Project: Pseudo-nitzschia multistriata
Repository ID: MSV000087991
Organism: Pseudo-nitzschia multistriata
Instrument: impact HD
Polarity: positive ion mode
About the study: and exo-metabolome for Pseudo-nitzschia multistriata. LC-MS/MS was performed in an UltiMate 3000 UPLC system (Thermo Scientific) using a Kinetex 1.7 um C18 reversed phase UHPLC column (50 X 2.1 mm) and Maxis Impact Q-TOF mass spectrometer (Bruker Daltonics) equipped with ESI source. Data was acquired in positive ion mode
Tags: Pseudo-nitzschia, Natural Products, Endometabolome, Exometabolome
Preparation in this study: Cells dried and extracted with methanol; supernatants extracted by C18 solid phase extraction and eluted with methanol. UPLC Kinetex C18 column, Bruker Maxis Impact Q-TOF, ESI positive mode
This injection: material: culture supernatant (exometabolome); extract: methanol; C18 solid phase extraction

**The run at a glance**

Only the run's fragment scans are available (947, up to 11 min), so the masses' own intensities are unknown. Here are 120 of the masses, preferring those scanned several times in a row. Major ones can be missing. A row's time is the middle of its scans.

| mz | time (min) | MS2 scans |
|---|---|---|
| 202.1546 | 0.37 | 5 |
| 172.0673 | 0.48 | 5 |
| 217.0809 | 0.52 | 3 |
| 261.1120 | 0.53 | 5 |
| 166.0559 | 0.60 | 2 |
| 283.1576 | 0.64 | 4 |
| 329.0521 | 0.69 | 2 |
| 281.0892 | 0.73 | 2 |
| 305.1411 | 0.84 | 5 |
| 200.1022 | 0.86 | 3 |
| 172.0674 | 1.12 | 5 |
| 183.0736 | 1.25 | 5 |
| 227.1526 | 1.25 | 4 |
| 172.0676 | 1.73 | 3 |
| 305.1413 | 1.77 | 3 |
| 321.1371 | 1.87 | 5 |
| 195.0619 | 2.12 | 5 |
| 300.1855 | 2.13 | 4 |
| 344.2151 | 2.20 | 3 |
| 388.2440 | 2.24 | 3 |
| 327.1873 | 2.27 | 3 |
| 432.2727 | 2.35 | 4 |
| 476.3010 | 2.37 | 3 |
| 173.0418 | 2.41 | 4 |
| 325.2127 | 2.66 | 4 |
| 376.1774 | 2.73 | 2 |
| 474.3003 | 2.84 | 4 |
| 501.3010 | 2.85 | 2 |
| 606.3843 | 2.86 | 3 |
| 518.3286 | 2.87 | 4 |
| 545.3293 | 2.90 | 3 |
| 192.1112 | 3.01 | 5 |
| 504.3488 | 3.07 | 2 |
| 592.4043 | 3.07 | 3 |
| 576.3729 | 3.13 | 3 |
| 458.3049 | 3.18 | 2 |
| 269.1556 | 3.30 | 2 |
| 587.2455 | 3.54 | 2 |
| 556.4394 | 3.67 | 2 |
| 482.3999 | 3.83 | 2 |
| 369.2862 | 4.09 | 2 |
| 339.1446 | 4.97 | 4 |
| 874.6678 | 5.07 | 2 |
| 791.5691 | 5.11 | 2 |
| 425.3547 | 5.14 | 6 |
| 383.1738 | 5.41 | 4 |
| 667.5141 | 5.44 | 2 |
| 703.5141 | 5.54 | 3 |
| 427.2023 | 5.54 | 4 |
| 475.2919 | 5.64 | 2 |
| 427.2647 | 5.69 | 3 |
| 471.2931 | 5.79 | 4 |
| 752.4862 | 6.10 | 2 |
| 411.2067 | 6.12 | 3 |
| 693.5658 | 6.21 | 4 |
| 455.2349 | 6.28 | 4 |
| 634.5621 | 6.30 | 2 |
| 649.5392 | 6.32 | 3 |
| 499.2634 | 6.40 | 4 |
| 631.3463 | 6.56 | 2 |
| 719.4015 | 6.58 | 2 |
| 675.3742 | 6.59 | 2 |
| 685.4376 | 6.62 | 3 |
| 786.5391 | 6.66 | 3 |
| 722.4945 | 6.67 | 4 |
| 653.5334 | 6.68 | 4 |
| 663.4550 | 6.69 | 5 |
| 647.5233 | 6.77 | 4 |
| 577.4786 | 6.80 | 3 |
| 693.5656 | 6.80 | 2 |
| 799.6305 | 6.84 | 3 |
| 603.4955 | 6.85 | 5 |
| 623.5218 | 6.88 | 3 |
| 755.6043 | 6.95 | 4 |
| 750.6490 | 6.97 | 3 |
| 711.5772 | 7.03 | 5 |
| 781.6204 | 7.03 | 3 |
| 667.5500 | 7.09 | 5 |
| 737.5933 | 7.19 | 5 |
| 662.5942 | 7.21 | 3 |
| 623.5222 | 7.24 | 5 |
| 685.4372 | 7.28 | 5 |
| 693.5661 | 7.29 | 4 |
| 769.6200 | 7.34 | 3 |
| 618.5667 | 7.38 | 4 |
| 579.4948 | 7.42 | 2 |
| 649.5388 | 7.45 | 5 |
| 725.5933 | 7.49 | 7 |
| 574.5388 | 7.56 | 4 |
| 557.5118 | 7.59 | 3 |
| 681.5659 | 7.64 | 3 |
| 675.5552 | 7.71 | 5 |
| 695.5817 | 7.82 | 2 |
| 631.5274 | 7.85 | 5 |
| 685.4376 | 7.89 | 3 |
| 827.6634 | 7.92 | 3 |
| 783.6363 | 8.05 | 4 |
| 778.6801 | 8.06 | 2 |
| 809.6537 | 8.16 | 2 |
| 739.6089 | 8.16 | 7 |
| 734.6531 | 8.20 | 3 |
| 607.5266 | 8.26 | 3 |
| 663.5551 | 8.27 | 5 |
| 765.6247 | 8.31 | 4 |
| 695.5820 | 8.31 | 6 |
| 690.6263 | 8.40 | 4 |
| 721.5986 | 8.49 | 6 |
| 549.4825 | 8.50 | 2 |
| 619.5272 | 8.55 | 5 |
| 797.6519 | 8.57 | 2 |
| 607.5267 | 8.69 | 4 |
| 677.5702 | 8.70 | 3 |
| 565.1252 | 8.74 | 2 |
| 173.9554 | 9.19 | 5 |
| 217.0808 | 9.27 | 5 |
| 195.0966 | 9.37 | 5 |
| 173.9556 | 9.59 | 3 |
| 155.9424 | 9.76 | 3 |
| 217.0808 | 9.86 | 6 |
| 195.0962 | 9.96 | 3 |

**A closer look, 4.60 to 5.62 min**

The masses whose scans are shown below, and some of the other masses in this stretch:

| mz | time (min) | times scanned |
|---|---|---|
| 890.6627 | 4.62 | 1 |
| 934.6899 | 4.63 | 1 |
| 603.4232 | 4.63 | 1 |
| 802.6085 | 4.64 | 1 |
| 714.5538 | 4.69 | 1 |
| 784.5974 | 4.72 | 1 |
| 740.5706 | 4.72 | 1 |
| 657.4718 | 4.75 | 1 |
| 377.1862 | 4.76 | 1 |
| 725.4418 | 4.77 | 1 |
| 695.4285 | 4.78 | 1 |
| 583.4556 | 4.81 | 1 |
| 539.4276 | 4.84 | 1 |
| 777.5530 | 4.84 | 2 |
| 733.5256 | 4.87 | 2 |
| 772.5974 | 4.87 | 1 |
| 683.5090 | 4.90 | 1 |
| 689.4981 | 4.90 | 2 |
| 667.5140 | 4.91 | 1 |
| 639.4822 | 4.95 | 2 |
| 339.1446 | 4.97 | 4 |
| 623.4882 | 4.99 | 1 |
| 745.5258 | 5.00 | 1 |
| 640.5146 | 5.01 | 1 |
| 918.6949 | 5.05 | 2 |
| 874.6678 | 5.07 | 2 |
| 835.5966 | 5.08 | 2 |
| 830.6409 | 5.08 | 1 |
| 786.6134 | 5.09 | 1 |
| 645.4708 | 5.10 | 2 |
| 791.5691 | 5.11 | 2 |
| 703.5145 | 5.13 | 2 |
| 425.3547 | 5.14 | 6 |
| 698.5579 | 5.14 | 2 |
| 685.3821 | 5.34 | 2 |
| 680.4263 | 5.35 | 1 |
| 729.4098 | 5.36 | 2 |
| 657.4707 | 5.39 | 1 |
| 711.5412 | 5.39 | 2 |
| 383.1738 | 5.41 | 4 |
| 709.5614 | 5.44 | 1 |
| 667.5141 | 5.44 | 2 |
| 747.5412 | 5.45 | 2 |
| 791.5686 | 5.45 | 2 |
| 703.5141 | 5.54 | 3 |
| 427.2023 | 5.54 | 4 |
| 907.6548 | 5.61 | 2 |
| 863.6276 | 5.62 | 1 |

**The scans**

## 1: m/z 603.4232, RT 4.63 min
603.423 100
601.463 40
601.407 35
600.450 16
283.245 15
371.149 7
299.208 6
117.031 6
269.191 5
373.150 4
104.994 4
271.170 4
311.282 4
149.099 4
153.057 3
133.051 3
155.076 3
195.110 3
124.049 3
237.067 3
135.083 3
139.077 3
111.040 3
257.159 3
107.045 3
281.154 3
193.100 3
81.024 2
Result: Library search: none. No formula scored well.

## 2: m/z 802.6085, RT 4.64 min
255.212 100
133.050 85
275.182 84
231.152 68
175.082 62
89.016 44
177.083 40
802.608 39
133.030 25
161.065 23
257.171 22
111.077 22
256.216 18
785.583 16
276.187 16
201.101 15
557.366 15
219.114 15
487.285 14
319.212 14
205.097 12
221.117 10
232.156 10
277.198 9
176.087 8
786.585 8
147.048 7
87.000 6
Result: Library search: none. No formula scored well.

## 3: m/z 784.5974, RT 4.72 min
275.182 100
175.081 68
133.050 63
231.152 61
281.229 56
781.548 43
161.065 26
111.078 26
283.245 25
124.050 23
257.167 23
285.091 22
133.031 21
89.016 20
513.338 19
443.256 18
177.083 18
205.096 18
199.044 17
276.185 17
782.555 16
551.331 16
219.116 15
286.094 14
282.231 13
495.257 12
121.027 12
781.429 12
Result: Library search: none. No formula scored well. Small ions: 124.050 C5H6N3O+.

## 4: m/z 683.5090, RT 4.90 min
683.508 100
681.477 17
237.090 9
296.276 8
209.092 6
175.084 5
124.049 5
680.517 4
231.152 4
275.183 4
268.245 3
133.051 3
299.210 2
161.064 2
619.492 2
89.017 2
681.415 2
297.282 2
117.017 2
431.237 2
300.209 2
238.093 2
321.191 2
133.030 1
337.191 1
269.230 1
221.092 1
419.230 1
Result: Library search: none. No formula scored well. Mass differences fit CH2O2 + H2O to 619.492.

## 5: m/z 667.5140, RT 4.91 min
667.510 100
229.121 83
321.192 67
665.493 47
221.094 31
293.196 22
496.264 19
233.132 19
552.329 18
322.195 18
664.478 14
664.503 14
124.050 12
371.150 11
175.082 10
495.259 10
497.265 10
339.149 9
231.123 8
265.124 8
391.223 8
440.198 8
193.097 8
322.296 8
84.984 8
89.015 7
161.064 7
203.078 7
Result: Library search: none. No formula scored well. Small ions: 124.050 C5H6N3O+.

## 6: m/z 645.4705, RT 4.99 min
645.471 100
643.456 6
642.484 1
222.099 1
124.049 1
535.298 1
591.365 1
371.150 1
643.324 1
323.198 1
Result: Ion formula probably C37H66NaO7+.

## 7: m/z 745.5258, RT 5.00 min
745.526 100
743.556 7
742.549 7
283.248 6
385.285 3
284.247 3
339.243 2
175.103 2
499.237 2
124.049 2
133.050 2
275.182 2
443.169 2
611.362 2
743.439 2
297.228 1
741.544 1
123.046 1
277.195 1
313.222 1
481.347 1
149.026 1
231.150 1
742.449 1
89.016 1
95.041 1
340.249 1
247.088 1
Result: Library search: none. No formula scored well.

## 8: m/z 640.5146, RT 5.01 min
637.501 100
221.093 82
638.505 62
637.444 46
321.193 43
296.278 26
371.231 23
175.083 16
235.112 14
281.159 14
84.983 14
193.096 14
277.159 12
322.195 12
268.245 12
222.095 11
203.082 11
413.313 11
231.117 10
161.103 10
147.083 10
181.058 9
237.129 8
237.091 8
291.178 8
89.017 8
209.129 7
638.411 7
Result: Ion formula probably C37H70NO7+.

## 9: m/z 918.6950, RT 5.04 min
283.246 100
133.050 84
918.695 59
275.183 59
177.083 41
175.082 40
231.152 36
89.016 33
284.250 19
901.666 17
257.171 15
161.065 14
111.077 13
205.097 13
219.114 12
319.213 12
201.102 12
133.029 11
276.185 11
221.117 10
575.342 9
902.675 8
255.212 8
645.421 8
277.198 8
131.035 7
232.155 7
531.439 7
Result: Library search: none. No formula scored well. Mass differences fit NH3 to 901.666.

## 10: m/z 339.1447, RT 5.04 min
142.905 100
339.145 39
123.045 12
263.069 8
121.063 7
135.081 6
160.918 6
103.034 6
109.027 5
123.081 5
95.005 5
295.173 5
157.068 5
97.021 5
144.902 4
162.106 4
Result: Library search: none. No formula scored well. Small ions: 135.081 C9H11O+, 123.081 C8H11O+.

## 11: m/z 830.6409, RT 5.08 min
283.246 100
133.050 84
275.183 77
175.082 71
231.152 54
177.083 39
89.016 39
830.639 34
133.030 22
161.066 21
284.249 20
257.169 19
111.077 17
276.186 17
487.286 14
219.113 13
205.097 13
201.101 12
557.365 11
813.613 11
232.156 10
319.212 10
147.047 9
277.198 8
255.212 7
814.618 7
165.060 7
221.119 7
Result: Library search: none. No formula scored well. Mass differences fit NH3 to 813.613.

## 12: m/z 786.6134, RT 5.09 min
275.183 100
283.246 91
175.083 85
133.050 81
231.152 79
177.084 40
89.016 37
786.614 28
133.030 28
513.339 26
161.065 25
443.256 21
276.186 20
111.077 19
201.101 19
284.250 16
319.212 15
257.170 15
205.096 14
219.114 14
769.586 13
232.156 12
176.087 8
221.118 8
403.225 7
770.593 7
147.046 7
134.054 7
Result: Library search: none. No formula scored well. Mass differences fit NH3 to 769.586.

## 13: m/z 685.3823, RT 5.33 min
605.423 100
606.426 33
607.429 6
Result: Ion C30H62NaO13S+, likely [M+Na]+ of C30H62O13S; structure open.
Structure candidates for C30H62O13S [M+Na]+, most likely first: CCCCCCCCCCCCOCCOCCOCCOCCOCCOCCOCCOCCOCCOS(=O)(=O)O 0.48 | something else 0.52
Assigned peaks: 605.423 = C30H62NaO10+ loss of SO3

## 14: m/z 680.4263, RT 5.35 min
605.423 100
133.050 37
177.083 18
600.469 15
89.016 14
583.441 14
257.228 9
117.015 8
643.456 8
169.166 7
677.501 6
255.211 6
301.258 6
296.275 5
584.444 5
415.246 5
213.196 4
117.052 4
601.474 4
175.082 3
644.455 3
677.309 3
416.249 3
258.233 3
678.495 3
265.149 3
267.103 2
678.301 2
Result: Elutes with scan 13, and together they fit one molecule, C30H62O13S, as [M+Na]+ there and [M+NH4]+ here. The ion is then C30H66NO13S+.

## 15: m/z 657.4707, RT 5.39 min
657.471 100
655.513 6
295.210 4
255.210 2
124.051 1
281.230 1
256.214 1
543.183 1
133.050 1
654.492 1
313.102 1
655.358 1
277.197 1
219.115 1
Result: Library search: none. No formula scored well. Small ions: 124.051 C5H6N3O+.

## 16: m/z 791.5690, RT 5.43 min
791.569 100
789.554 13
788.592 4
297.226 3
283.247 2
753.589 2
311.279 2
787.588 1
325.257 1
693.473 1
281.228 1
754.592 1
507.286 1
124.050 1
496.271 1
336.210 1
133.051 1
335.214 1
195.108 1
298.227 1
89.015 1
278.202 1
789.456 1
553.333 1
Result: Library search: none. No formula scored well. Small ions: 124.050 C5H6N3O+.

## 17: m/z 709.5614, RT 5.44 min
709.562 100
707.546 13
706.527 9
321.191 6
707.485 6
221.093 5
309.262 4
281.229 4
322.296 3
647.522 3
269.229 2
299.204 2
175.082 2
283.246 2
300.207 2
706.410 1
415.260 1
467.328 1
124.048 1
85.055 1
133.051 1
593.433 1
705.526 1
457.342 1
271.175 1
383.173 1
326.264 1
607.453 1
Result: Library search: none. No formula scored well.

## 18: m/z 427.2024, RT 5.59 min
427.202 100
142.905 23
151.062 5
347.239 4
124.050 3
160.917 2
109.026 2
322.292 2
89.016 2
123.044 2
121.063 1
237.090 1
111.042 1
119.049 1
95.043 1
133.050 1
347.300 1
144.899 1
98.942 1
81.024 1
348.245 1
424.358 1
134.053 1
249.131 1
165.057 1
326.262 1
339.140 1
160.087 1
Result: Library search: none. No formula scored well. Small ions: 124.050 C5H6N3O+, 123.044 C7H7O2+.

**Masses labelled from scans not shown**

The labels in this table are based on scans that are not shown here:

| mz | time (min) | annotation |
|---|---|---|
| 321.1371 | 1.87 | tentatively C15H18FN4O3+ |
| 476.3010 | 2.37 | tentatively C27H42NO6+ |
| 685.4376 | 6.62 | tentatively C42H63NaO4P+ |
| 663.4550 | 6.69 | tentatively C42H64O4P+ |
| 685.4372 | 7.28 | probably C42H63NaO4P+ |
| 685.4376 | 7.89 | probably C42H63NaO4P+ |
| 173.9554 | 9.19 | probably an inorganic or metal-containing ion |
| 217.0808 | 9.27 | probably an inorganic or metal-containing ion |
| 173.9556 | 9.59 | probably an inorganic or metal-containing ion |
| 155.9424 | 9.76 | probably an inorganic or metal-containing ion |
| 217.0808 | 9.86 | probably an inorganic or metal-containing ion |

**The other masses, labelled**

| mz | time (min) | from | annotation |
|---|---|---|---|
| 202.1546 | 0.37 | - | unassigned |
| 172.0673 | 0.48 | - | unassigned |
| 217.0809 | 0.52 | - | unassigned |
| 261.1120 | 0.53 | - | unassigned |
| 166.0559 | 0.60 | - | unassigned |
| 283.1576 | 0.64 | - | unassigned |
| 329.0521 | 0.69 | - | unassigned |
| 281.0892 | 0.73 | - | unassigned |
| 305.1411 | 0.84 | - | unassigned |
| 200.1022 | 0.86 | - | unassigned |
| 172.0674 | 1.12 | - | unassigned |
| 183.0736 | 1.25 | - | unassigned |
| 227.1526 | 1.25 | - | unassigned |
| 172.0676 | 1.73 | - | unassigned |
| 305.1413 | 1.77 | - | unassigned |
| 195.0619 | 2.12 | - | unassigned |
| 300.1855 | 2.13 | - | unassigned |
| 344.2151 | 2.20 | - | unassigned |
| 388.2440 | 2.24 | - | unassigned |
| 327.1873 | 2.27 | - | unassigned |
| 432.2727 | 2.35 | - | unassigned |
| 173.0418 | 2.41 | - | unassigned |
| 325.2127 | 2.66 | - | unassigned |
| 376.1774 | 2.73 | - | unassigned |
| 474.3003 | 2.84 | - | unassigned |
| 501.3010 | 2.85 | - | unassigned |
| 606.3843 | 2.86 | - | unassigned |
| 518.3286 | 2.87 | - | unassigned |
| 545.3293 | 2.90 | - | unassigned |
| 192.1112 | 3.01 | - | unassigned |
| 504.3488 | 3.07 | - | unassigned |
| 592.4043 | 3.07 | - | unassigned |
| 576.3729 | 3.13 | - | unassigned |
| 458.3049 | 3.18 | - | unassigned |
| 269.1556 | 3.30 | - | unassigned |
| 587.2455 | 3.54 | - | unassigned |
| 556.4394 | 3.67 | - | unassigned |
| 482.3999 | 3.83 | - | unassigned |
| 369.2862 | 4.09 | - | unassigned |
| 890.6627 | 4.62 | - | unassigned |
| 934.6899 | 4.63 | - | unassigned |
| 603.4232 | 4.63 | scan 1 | unassigned |
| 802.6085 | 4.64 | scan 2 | unassigned |
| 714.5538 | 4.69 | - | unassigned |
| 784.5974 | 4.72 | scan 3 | unassigned |
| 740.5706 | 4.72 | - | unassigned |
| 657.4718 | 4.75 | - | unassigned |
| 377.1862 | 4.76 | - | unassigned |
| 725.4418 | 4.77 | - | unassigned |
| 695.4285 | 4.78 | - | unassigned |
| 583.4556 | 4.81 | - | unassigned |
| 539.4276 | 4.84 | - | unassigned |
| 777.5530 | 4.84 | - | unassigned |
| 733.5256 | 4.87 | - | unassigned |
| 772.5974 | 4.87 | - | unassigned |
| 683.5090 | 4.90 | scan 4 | unassigned |
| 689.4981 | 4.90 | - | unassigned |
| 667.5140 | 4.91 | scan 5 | unassigned |
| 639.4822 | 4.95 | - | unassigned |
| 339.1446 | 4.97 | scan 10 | unassigned |
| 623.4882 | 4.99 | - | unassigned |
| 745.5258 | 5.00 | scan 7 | unassigned |
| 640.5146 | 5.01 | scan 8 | tentatively C37H70NO7+ |
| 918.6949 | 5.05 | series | likely an ethoxylated polymer, one of a series 44.026 Da apart in neutral mass |
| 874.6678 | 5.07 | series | likely an ethoxylated polymer, one of a series 44.026 Da apart in neutral mass |
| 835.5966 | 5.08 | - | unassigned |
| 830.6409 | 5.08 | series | likely an ethoxylated polymer, one of a series 44.026 Da apart in neutral mass |
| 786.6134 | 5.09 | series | likely an ethoxylated polymer, one of a series 44.026 Da apart in neutral mass |
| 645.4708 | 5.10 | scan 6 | tentatively C37H66NaO7+ |
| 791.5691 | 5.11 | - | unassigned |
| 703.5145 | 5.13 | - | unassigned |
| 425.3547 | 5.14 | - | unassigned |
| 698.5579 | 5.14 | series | likely an ethoxylated polymer, one of a series 44.026 Da apart in neutral mass |
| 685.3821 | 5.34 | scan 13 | probably C30H62O13S [M+Na]+ |
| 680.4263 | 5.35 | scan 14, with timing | probably [M+NH4]+ of the molecule that gives 685.3821 (C30H62O13S) |
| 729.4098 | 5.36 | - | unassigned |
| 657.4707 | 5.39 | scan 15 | unassigned |
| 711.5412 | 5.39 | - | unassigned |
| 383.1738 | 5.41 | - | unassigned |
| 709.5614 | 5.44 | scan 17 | unassigned |
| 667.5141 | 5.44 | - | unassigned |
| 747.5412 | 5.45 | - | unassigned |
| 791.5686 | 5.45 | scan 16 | unassigned |
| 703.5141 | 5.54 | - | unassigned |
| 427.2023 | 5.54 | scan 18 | unassigned |
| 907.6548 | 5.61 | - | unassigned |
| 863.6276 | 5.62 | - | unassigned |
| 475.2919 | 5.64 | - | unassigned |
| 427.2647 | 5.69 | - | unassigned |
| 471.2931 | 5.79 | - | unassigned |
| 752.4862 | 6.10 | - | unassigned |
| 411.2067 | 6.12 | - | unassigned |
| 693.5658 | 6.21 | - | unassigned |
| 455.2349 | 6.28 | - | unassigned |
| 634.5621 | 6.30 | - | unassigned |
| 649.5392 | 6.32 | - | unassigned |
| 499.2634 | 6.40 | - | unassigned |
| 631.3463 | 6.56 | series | likely an ethoxylated polymer, one of a series 44.026 Da apart in neutral mass |
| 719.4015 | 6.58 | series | likely an ethoxylated polymer, one of a series 44.026 Da apart in neutral mass |
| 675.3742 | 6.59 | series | likely an ethoxylated polymer, one of a series 44.026 Da apart in neutral mass |
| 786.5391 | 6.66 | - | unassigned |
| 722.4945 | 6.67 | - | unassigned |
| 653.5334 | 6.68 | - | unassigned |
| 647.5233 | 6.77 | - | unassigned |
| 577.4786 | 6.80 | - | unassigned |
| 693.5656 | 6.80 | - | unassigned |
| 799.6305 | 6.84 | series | likely an ethoxylated polymer, one of a series 44.026 Da apart in neutral mass |
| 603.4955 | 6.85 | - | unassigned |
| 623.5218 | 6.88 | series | likely an ethoxylated polymer, one of a series 44.026 Da apart in neutral mass |
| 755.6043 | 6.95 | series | likely an ethoxylated polymer, one of a series 44.026 Da apart in neutral mass |
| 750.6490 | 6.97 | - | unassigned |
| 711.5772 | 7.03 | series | likely an ethoxylated polymer, one of a series 44.026 Da apart in neutral mass |
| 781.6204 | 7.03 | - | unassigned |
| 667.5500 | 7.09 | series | likely an ethoxylated polymer, one of a series 44.026 Da apart in neutral mass |
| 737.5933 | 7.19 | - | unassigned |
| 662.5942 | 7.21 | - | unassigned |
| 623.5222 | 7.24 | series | likely an ethoxylated polymer, one of a series 44.026 Da apart in neutral mass |
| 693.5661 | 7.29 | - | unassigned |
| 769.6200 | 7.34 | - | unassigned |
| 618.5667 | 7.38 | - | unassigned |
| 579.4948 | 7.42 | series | likely an ethoxylated polymer, one of a series 44.026 Da apart in neutral mass |
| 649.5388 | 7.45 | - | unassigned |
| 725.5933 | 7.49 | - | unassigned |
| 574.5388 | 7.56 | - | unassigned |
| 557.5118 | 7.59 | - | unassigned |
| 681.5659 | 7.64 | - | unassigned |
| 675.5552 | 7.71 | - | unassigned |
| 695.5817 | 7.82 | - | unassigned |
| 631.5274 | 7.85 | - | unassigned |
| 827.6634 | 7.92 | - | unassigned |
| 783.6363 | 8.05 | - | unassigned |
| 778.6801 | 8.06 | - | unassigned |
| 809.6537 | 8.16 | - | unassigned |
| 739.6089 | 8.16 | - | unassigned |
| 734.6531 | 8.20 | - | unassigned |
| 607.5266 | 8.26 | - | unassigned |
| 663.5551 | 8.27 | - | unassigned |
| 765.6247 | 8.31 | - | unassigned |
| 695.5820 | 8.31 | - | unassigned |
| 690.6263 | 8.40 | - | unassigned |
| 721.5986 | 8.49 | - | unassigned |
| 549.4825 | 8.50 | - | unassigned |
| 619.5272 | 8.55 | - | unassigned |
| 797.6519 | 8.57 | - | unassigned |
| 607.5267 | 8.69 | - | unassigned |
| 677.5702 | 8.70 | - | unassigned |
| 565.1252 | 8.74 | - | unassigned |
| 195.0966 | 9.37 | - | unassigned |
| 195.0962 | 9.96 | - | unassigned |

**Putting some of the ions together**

- At 5.34 min, 2 masses probably come from one molecule, C30H62O13S: 685.3821 [M+Na]+ and 680.4263 [M+NH4]+.